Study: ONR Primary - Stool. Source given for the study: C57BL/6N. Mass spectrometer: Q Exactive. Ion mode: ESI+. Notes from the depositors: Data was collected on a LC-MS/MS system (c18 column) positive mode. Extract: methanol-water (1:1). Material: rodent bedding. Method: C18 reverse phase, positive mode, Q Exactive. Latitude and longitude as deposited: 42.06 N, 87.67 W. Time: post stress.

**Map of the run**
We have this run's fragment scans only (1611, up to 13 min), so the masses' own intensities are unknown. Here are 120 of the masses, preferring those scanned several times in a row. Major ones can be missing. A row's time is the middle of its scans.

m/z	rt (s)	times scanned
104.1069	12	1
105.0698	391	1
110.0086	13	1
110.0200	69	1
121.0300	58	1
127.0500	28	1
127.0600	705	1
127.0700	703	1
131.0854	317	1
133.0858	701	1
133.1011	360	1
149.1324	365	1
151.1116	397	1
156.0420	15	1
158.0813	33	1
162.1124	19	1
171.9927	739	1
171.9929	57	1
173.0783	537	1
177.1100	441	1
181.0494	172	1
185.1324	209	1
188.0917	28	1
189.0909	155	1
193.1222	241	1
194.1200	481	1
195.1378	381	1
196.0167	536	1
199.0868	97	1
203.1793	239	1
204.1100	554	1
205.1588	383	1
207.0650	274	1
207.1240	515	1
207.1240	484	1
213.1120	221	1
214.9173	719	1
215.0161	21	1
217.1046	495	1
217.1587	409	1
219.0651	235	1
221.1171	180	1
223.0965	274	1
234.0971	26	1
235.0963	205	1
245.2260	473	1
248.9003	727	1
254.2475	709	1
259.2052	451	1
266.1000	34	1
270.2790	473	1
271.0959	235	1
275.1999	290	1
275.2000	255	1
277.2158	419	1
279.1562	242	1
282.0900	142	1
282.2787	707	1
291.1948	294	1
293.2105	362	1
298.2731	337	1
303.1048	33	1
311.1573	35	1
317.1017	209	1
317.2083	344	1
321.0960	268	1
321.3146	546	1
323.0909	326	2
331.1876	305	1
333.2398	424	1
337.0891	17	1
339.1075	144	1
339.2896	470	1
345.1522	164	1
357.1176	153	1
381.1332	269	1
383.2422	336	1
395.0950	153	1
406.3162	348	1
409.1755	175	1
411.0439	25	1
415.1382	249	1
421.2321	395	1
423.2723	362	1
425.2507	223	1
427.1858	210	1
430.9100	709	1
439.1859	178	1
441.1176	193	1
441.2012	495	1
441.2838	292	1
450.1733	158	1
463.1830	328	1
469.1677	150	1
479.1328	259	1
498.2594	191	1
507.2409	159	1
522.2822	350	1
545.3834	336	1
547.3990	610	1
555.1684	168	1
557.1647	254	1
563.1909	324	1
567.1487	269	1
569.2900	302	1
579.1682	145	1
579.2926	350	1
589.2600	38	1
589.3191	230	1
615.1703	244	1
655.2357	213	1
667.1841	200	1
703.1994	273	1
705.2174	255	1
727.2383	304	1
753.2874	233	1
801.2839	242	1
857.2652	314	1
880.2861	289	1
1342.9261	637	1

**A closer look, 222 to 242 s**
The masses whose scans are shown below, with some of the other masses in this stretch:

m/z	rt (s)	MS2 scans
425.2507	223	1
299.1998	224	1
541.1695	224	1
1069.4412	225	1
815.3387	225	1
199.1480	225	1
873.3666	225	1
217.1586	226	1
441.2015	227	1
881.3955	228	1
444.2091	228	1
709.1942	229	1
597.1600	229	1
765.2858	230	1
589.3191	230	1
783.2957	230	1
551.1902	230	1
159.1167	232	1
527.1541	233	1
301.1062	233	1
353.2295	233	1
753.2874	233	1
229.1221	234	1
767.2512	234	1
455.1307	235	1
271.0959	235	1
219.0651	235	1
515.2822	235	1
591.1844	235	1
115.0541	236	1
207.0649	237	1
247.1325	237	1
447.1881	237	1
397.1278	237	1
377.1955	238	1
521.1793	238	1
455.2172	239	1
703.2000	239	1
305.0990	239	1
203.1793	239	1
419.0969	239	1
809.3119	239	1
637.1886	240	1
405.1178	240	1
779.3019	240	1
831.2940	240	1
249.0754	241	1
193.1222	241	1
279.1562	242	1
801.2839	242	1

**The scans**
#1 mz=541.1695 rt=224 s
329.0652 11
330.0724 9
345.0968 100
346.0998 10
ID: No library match. Ranked ion formulas (unconfirmed): C28H29O11+, score 0.85. The first would be C28H28O11 as [M+H]+. Under C28H29O11+: assigned product ions: 345.0968 C18H17O7+, 329.0652 C17H13O7+.

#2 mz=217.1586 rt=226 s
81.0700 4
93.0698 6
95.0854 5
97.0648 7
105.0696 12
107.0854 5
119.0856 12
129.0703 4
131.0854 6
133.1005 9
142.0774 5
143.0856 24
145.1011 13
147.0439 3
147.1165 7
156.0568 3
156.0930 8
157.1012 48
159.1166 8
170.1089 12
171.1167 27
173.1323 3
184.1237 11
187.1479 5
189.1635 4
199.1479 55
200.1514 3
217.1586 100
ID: The ion is C15H21O+. Confidence 1.00.
Annotated peaks: 81.0700: C6H9+; 93.0698: C7H9+; 95.0854: C7H11+; 97.0648: C6H9O+; 105.0696: C8H9+; 107.0854: C8H11+; 119.0856: C9H11+ (C6H10O lost); 129.0703: C10H9+ (C5H12O lost); 131.0854: C10H11+ (C5H10O lost); 133.1005: C10H13+ (C5H8O lost); 143.0856: C11H11+ (C4H10O lost); 145.1011: C11H13+ (C4H8O lost); 147.1165: C11H15+ (C4H6O lost); 156.0930: C12H12+•; 157.1012: C12H13+ (C3H8O lost); 159.1166: C12H15+ (C3H6O lost); 170.1089: C13H14+•; 171.1167: C13H15+ (C2H6O lost); 173.1323: C13H17+ (C2H4O lost); 184.1237: C14H16+•; 187.1479: C14H19+ (CH2O lost); 189.1635: C14H21+ (CO lost); 199.1479: C15H19+ (H2O lost); 217.1586: precursor

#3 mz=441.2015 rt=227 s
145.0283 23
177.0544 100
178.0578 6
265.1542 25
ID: [M+H]+, C24H28N2O6, COc1cc(C=CC(=O)NCCCCNC(=O)C=Cc2ccc(O)c(OC)c2)ccc1O, Diferuloyl putrescine [level 2] Stereochemistry is not determined. Compound class: Benzenoids / Phenols.
Annotated peaks: 145.0283: C9H5O2+; 177.0544: C10H9O3+ feruloyl acylium; 265.1542: C14H21N2O3+ from *NCCCCNC(=O)C=Cc1ccc(O)c(OC)c1

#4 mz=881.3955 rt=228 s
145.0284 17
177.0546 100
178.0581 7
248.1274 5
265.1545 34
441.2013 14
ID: Appears at about the same time as scan 3, and the two masses fit one molecule, C24H28N2O6, as [M+H]+ there and [2M+H]+ here. So this ion is probably C48H57N4O12+.
Annotated peaks: 145.0284: C9H5O2+; 177.0546: C10H9O3+; 248.1274: C14H18NO3+; 265.1545: C14H21N2O3+; 441.2013: C24H29N2O6+

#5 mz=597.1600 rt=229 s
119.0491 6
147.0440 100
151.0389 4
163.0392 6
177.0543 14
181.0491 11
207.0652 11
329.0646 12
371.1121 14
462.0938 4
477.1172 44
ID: Ion formula probably C30H29O13+. Confidence 0.82.
Annotated peaks: 119.0491: C8H7O+; 147.0440: C9H7O2+; 151.0389: C8H7O3+; 163.0392: C9H7O3+; 177.0543: C10H9O3+; 181.0491: C9H9O4+; 207.0652: C11H11O4+; 329.0646: C17H13O7+; 371.1121: C20H19O7+; 477.1172: C26H21O9+

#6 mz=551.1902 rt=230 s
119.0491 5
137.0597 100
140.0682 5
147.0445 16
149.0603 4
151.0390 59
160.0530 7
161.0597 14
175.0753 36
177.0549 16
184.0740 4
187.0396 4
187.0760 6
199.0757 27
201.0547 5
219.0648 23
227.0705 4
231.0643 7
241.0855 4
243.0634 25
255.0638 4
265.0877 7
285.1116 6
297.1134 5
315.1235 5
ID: Likely formula C30H30O10 ([M+H]+, ion C30H31O10+). Confidence 0.96.
Annotated peaks: 119.0491: C8H7O+; 137.0597: C8H9O2+; 147.0445: C9H7O2+; 149.0603: C9H9O2+; 151.0390: C8H7O3+; 161.0597: C10H9O2+; 175.0753: C11H11O2+; 177.0549: C10H9O3+; 187.0396: C11H7O3+; 187.0760: C12H11O2+; 199.0757: C13H11O2+; 201.0547: C12H9O3+; 219.0648: C12H11O4+; 227.0705: C14H11O3+; 231.0643: C13H11O4+; 241.0855: C15H13O3+; 285.1116: C17H17O4+; 315.1235: C18H19O5+

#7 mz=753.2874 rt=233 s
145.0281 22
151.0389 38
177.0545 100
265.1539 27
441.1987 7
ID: Likely formula C38H44N2O14 ([M+H]+, ion C38H45N2O14+). Confidence 0.92.
Annotated peaks: 145.0281: C9H5O2+; 151.0389: C8H7O3+; 177.0545: C10H9O3+; 265.1539: C14H21N2O3+
Candidates for C38H44N2O14 [M+H]+, with the chance of each: COc1cc(C=CC(=O)NCCCCNC(=O)C=Cc2ccc(OC3OC(COC(=O)c4ccc(O)c(OC)c4)C(O)C(O)C3O)c(OC)c2)ccc1O (in silico) (17%); none of these (83%)

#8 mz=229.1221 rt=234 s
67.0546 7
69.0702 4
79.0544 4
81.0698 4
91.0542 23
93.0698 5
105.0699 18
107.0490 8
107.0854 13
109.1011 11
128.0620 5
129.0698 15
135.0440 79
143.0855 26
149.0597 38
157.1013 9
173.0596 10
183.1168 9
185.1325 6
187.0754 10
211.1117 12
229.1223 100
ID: The ion is C15H17O2+. Confidence 0.99.
Annotated peaks: 67.0546: C5H7+; 69.0702: C5H9+; 79.0544: C6H7+; 81.0698: C6H9+; 91.0542: C7H7+; 93.0698: C7H9+; 105.0699: C8H9+; 107.0490: C7H7O+; 107.0854: C8H11+; 109.1011: C8H13+; 129.0698: C10H9+; 135.0440: C8H7O2+ (C7H10 lost); 143.0855: C11H11+ (C4H6O2 lost); 149.0597: C9H9O2+ (C6H8 lost); 157.1013: C12H13+ (C3H4O2 lost); 173.0596: C11H9O2+ (C4H8 lost); 183.1168: C14H15+ (CH2O2 lost); 185.1325: C14H17+ (CO2 lost); 187.0754: C12H11O2+ (C3H6 lost); 211.1117: C15H15O+ (H2O lost); 229.1223: precursor

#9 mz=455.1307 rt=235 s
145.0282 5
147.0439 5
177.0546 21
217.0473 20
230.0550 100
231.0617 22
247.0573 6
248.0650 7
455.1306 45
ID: Likely formula C22H24O9 ([M+Na]+, ion C22H24NaO9+). Confidence 0.97.
Annotated peaks: 145.0282: C9H5O2+; 147.0439: C9H7O2+; 177.0546: C10H9O3+; 217.0473: C10H10NaO4+; 230.0550: C11H11NaO4+•; 231.0617: C11H12NaO4+; 247.0573: C11H12NaO5+; 455.1306: precursor
Candidates for C22H24O9 [M+Na]+, with the chance of each: COc1cc(C(=O)C(CO)Oc2c(OC)cc(C=CC=O)cc2OC)cc(OC)c1O (in silico) (15%); COC(=O)C=Cc1ccc(OC(CO)C(=O)c2cc(OC)c(O)c(OC)c2)c(OC)c1 (in silico) (7%); none of these (78%)

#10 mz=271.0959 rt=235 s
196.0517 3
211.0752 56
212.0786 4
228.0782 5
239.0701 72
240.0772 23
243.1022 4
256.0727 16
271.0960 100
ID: Likely formula C16H14O4 ([M+H]+, ion C16H15O4+). Confidence 0.92.
Annotated peaks: 211.0752: C14H11O2+ (C2H4O2 lost); 239.0701: C15H11O3+ (CH4O lost); 240.0772: C15H12O3+•; 243.1022: C15H15O3+ (CO lost); 256.0727: C15H12O4+•; 271.0960: precursor
Candidates for C16H14O4 [M+H]+, with the chance of each: COc1cc(O)c2c(ccc3cc(OC)c(O)cc32)c1 (in silico) (7%); 3,5-dimethoxy-2,7-phenanthrenediol, COc1cc2c(ccc3cc(O)cc(OC)c32)cc1O (6%); COc1cc(O)c2c(ccc3cc(O)c(OC)cc32)c1 (in silico) (3%); none of these (84%)

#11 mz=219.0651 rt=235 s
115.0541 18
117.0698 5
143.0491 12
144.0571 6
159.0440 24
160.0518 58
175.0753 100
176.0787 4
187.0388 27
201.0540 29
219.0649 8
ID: The ion is C12H11O4+. Confidence 1.00.
Annotated peaks: 115.0541: C9H7+; 117.0698: C9H9+; 143.0491: C10H7O+ (C2H4O3 lost); 159.0440: C10H7O2+ (C2H4O2 lost); 160.0518: C10H8O2+•; 175.0753: C11H11O2+ (CO2 lost); 187.0388: C11H7O3+ (CH4O lost); 201.0540: C12H9O3+ (H2O lost); 219.0649: precursor

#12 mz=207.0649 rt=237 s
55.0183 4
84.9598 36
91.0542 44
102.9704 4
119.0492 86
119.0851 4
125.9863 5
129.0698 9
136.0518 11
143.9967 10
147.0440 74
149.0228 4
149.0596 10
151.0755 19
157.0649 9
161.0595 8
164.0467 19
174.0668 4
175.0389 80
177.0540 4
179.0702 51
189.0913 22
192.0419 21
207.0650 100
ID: The ion is C11H11O4+. Confidence 1.00.
Annotated peaks: 55.0183: C3H3O+; 91.0542: C7H7+; 119.0492: C8H7O+ (C3H4O3 lost); 119.0851: C9H11+ (C2O4 lost); 129.0698: C10H9+ (CH2O4 lost); 136.0518: C8H8O2+•; 147.0440: C9H7O2+ (C2H4O2 lost); 149.0228: C8H5O3+ (C3H6O lost); 149.0596: C9H9O2+ (C2H2O2 lost); 151.0755: C9H11O2+ (C2O2 lost); 161.0595: C10H9O2+ (CH2O2 lost); 164.0467: C9H8O3+•; 175.0389: C10H7O3+ (CH4O lost); 177.0540: C10H9O3+ (CH2O lost); 179.0702: C10H11O3+ (CO lost); 192.0419: C10H8O4+•; 207.0650: precursor

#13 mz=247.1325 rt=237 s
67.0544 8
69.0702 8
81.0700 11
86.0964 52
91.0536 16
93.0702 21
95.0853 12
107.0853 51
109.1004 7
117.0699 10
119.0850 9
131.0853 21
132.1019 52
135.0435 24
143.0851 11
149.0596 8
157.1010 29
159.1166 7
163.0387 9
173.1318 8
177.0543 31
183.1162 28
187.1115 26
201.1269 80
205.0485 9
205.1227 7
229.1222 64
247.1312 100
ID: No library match. No formula scored well. Mass differences fit H2O to 229.1222, CH2O2 to 201.1269, C2H4O2 to 187.1115, CH2O2 + H2O to 183.1162. By mass alone: 173.1318 C13H17+, 159.1166 C12H15+, 157.1010 C12H13+, 143.0851 C11H11+, 131.0853 C10H11+, 119.0850 C9H11+, 117.0699 C9H9+, 107.0853 C8H11+, 95.0853 C7H11+, 93.0702 C7H9+, 91.0536 C7H7+, 86.0964 C5H12N+, 81.0700 C6H9+, 69.0702 C5H9+, 67.0544 C5H7+.

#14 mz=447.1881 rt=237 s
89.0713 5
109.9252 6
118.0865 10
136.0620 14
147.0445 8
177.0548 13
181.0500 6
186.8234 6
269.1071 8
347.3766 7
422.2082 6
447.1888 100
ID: The ion is C24H28N2NaO5+. Another ion of the same compound would help confirm this.

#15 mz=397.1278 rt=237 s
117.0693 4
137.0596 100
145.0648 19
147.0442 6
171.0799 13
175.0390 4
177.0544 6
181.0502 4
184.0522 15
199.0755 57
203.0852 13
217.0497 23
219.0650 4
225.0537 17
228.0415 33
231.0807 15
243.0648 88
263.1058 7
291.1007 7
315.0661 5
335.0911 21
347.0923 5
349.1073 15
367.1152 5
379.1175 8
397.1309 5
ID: Precursor ion composition C22H21O7+; no structure assigned.
Annotated peaks: 117.0693: C9H9+; 137.0596: C8H9O2+; 145.0648: C10H9O+; 147.0442: C9H7O2+; 171.0799: C12H11O+; 175.0390: C10H7O3+; 177.0544: C10H9O3+; 181.0502: C9H9O4+; 184.0522: C12H8O2+•; 199.0755: C13H11O2+; 203.0852: C16H11+; 217.0497: C12H9O4+; 219.0650: C12H11O4+; 225.0537: C14H9O3+; 228.0415: C13H8O4+•; 231.0807: C17H11O+; 243.0648: C14H11O4+; 263.1058: C18H15O2+; 291.1007: C19H15O3+; 315.0661: C20H11O4+; 335.0911: C20H15O5+ (C2H6O2 lost); 347.0923: C21H15O5+; 349.1073: C21H17O5+ (CH4O2 lost); 379.1175: C22H19O6+ (H2O lost); 397.1309: precursor

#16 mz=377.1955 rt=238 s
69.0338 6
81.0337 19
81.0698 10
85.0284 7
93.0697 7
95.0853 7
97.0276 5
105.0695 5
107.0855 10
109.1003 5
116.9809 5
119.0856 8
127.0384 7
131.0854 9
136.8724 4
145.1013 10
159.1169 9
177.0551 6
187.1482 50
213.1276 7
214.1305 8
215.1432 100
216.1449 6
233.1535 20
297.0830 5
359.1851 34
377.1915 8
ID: The ion is C21H29O6+. Confidence 1.00.
Annotated peaks: 69.0338: C4H5O+; 81.0337: C5H5O+; 81.0698: C6H9+; 85.0284: C4H5O2+; 93.0697: C7H9+; 95.0853: C7H11+; 97.0276: C5H5O2+; 105.0695: C8H9+; 107.0855: C8H11+; 109.1003: C8H13+; 116.9809: C3HO5+; 119.0856: C9H11+; 127.0384: C6H7O3+; 131.0854: C10H11+; 145.1013: C11H13+; 159.1169: C12H15+; 177.0551: C10H9O3+; 187.1482: C14H19+; 213.1276: C15H17O+; 215.1432: C15H19O+; 233.1535: C15H21O2+; 359.1851: C21H27O5+ (H2O lost); 377.1915: precursor

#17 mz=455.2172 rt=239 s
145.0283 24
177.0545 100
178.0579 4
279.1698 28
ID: Level 3: related to the [M+H]+ ion of Diferuloyl putrescine, COc1cc(C=CC(=O)NCCCCNC(=O)C=Cc2ccc(O)c(OC)c2)ccc1O, with +CH2 (+14.0157 Da). That gives C25H30N2O6 ([M+H]+). Reads as one more CH2 (methylated form or homolog). The scaffold is a hypothesis.
Annotated peaks: 145.0283: C9H5O2+; 177.0545: C10H9O3+; 279.1698: C15H23N2O3+

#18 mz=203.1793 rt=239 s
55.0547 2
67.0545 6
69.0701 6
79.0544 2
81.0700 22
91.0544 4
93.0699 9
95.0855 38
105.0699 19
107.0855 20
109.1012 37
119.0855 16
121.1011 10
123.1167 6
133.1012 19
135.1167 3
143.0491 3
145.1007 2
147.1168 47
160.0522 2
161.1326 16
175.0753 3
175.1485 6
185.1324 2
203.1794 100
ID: The ion is C15H23+. Confidence 1.00.
Annotated peaks: 55.0547: C4H7+; 67.0545: C5H7+; 69.0701: C5H9+; 79.0544: C6H7+; 81.0700: C6H9+; 91.0544: C7H7+; 93.0699: C7H9+; 95.0855: C7H11+; 105.0699: C8H9+ (C7H14 lost); 107.0855: C8H11+ (C7H12 lost); 109.1012: C8H13+ (C7H10 lost); 119.0855: C9H11+ (C6H12 lost); 121.1011: C9H13+ (C6H10 lost); 123.1167: C9H15+ (C6H8 lost); 133.1012: C10H13+ (C5H10 lost); 135.1167: C10H15+ (C5H8 lost); 145.1007: C11H13+ (C4H10 lost); 147.1168: C11H15+ (C4H8 lost); 161.1326: C12H17+ (C3H6 lost); 175.1485: C13H19+ (C2H4 lost); 203.1794: precursor

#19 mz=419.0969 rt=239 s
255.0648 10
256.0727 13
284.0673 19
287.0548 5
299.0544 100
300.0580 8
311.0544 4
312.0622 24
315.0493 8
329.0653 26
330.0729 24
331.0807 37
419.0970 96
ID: The ion is C20H19O10+. Confidence 0.95.
Annotated peaks: 255.0648: C15H11O4+; 256.0727: C15H12O4+•; 284.0673: C16H12O5+•; 287.0548: C15H11O6+; 299.0544: C16H11O6+; 311.0544: C17H11O6+; 312.0622: C17H12O6+•; 315.0493: C16H11O7+; 329.0653: C17H13O7+ (C3H6O3 lost); 330.0729: C17H14O7+•; 331.0807: C17H15O7+ (C3H4O3 lost); 419.0970: precursor

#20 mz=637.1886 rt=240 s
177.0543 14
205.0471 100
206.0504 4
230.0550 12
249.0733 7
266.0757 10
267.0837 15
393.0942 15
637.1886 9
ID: Likely formula C31H34O13 ([M+Na]+, ion C31H34NaO13+). Confidence 0.98.
Annotated peaks: 177.0543: C10H9O3+; 205.0471: C9H10NaO4+; 230.0550: C11H11NaO4+•; 249.0733: C11H14NaO5+; 267.0837: C11H16NaO6+; 393.0942: C20H18NaO7+; 637.1886: precursor

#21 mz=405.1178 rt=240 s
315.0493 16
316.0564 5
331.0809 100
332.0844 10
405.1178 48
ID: Likely formula C20H20O9 ([M+H]+, ion C20H21O9+). Confidence 0.91. Class: Flavonoids.
Annotated peaks: 315.0493: C16H11O7+ (C4H10O2 lost); 331.0809: C17H15O7+ (C3H6O2 lost); 405.1178: precursor

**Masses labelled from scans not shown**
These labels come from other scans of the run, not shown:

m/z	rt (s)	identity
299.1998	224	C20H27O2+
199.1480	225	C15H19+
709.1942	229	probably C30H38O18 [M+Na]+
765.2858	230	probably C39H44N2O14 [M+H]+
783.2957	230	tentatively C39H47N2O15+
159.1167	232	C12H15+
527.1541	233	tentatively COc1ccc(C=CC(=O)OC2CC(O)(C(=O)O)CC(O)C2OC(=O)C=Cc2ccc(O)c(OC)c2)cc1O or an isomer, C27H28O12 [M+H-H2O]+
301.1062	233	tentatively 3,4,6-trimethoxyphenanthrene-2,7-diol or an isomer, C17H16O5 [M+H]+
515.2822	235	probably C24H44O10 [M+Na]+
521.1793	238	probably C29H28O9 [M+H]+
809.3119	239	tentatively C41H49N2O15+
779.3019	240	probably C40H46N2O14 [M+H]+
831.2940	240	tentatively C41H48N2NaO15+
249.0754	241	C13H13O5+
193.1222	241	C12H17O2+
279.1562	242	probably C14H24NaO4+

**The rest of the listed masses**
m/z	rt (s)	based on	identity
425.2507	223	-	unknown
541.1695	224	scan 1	unknown
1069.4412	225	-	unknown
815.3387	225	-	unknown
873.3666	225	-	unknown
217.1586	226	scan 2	C15H21O+
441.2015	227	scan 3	putatively Diferuloyl putrescine, C24H28N2O6 [M+H]+
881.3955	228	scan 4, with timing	probably [2M+H]+ of the molecule that gives 441.2015 (putatively Diferuloyl putrescine)
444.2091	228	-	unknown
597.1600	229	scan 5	tentatively C30H29O13+
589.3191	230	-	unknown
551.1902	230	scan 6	probably C30H30O10 [M+H]+
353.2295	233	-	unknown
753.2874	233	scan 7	probably C38H44N2O14 [M+H]+
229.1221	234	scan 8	C15H17O2+
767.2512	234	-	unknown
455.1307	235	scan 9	probably C22H24O9 [M+Na]+
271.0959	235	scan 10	probably C16H14O4 [M+H]+
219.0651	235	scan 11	C12H11O4+
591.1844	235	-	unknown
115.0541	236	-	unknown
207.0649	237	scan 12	C11H11O4+
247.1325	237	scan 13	unknown
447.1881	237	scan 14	probably C24H28N2NaO5+
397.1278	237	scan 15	C22H21O7+
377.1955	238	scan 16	C21H29O6+
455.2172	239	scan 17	probably C25H30N2O6 [M+H]+
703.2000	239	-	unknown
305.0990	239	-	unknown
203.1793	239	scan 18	C15H23+
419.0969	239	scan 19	C20H19O10+
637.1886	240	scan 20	probably C31H34O13 [M+Na]+
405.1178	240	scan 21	probably C20H20O9 [M+H]+
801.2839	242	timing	probably [M+Na]+ of the molecule that gives 779.3019 (C40H46N2O14)

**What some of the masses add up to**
- At 227 s, 2 masses probably come from one molecule, putatively Diferuloyl putrescine (C24H28N2O6): 441.2015 [M+H]+ and 881.3955 [2M+H]+.
- At 240 s, 2 masses probably come from one molecule, C40H46N2O14: 779.3019 [M+H]+ and 801.2839 [M+Na]+.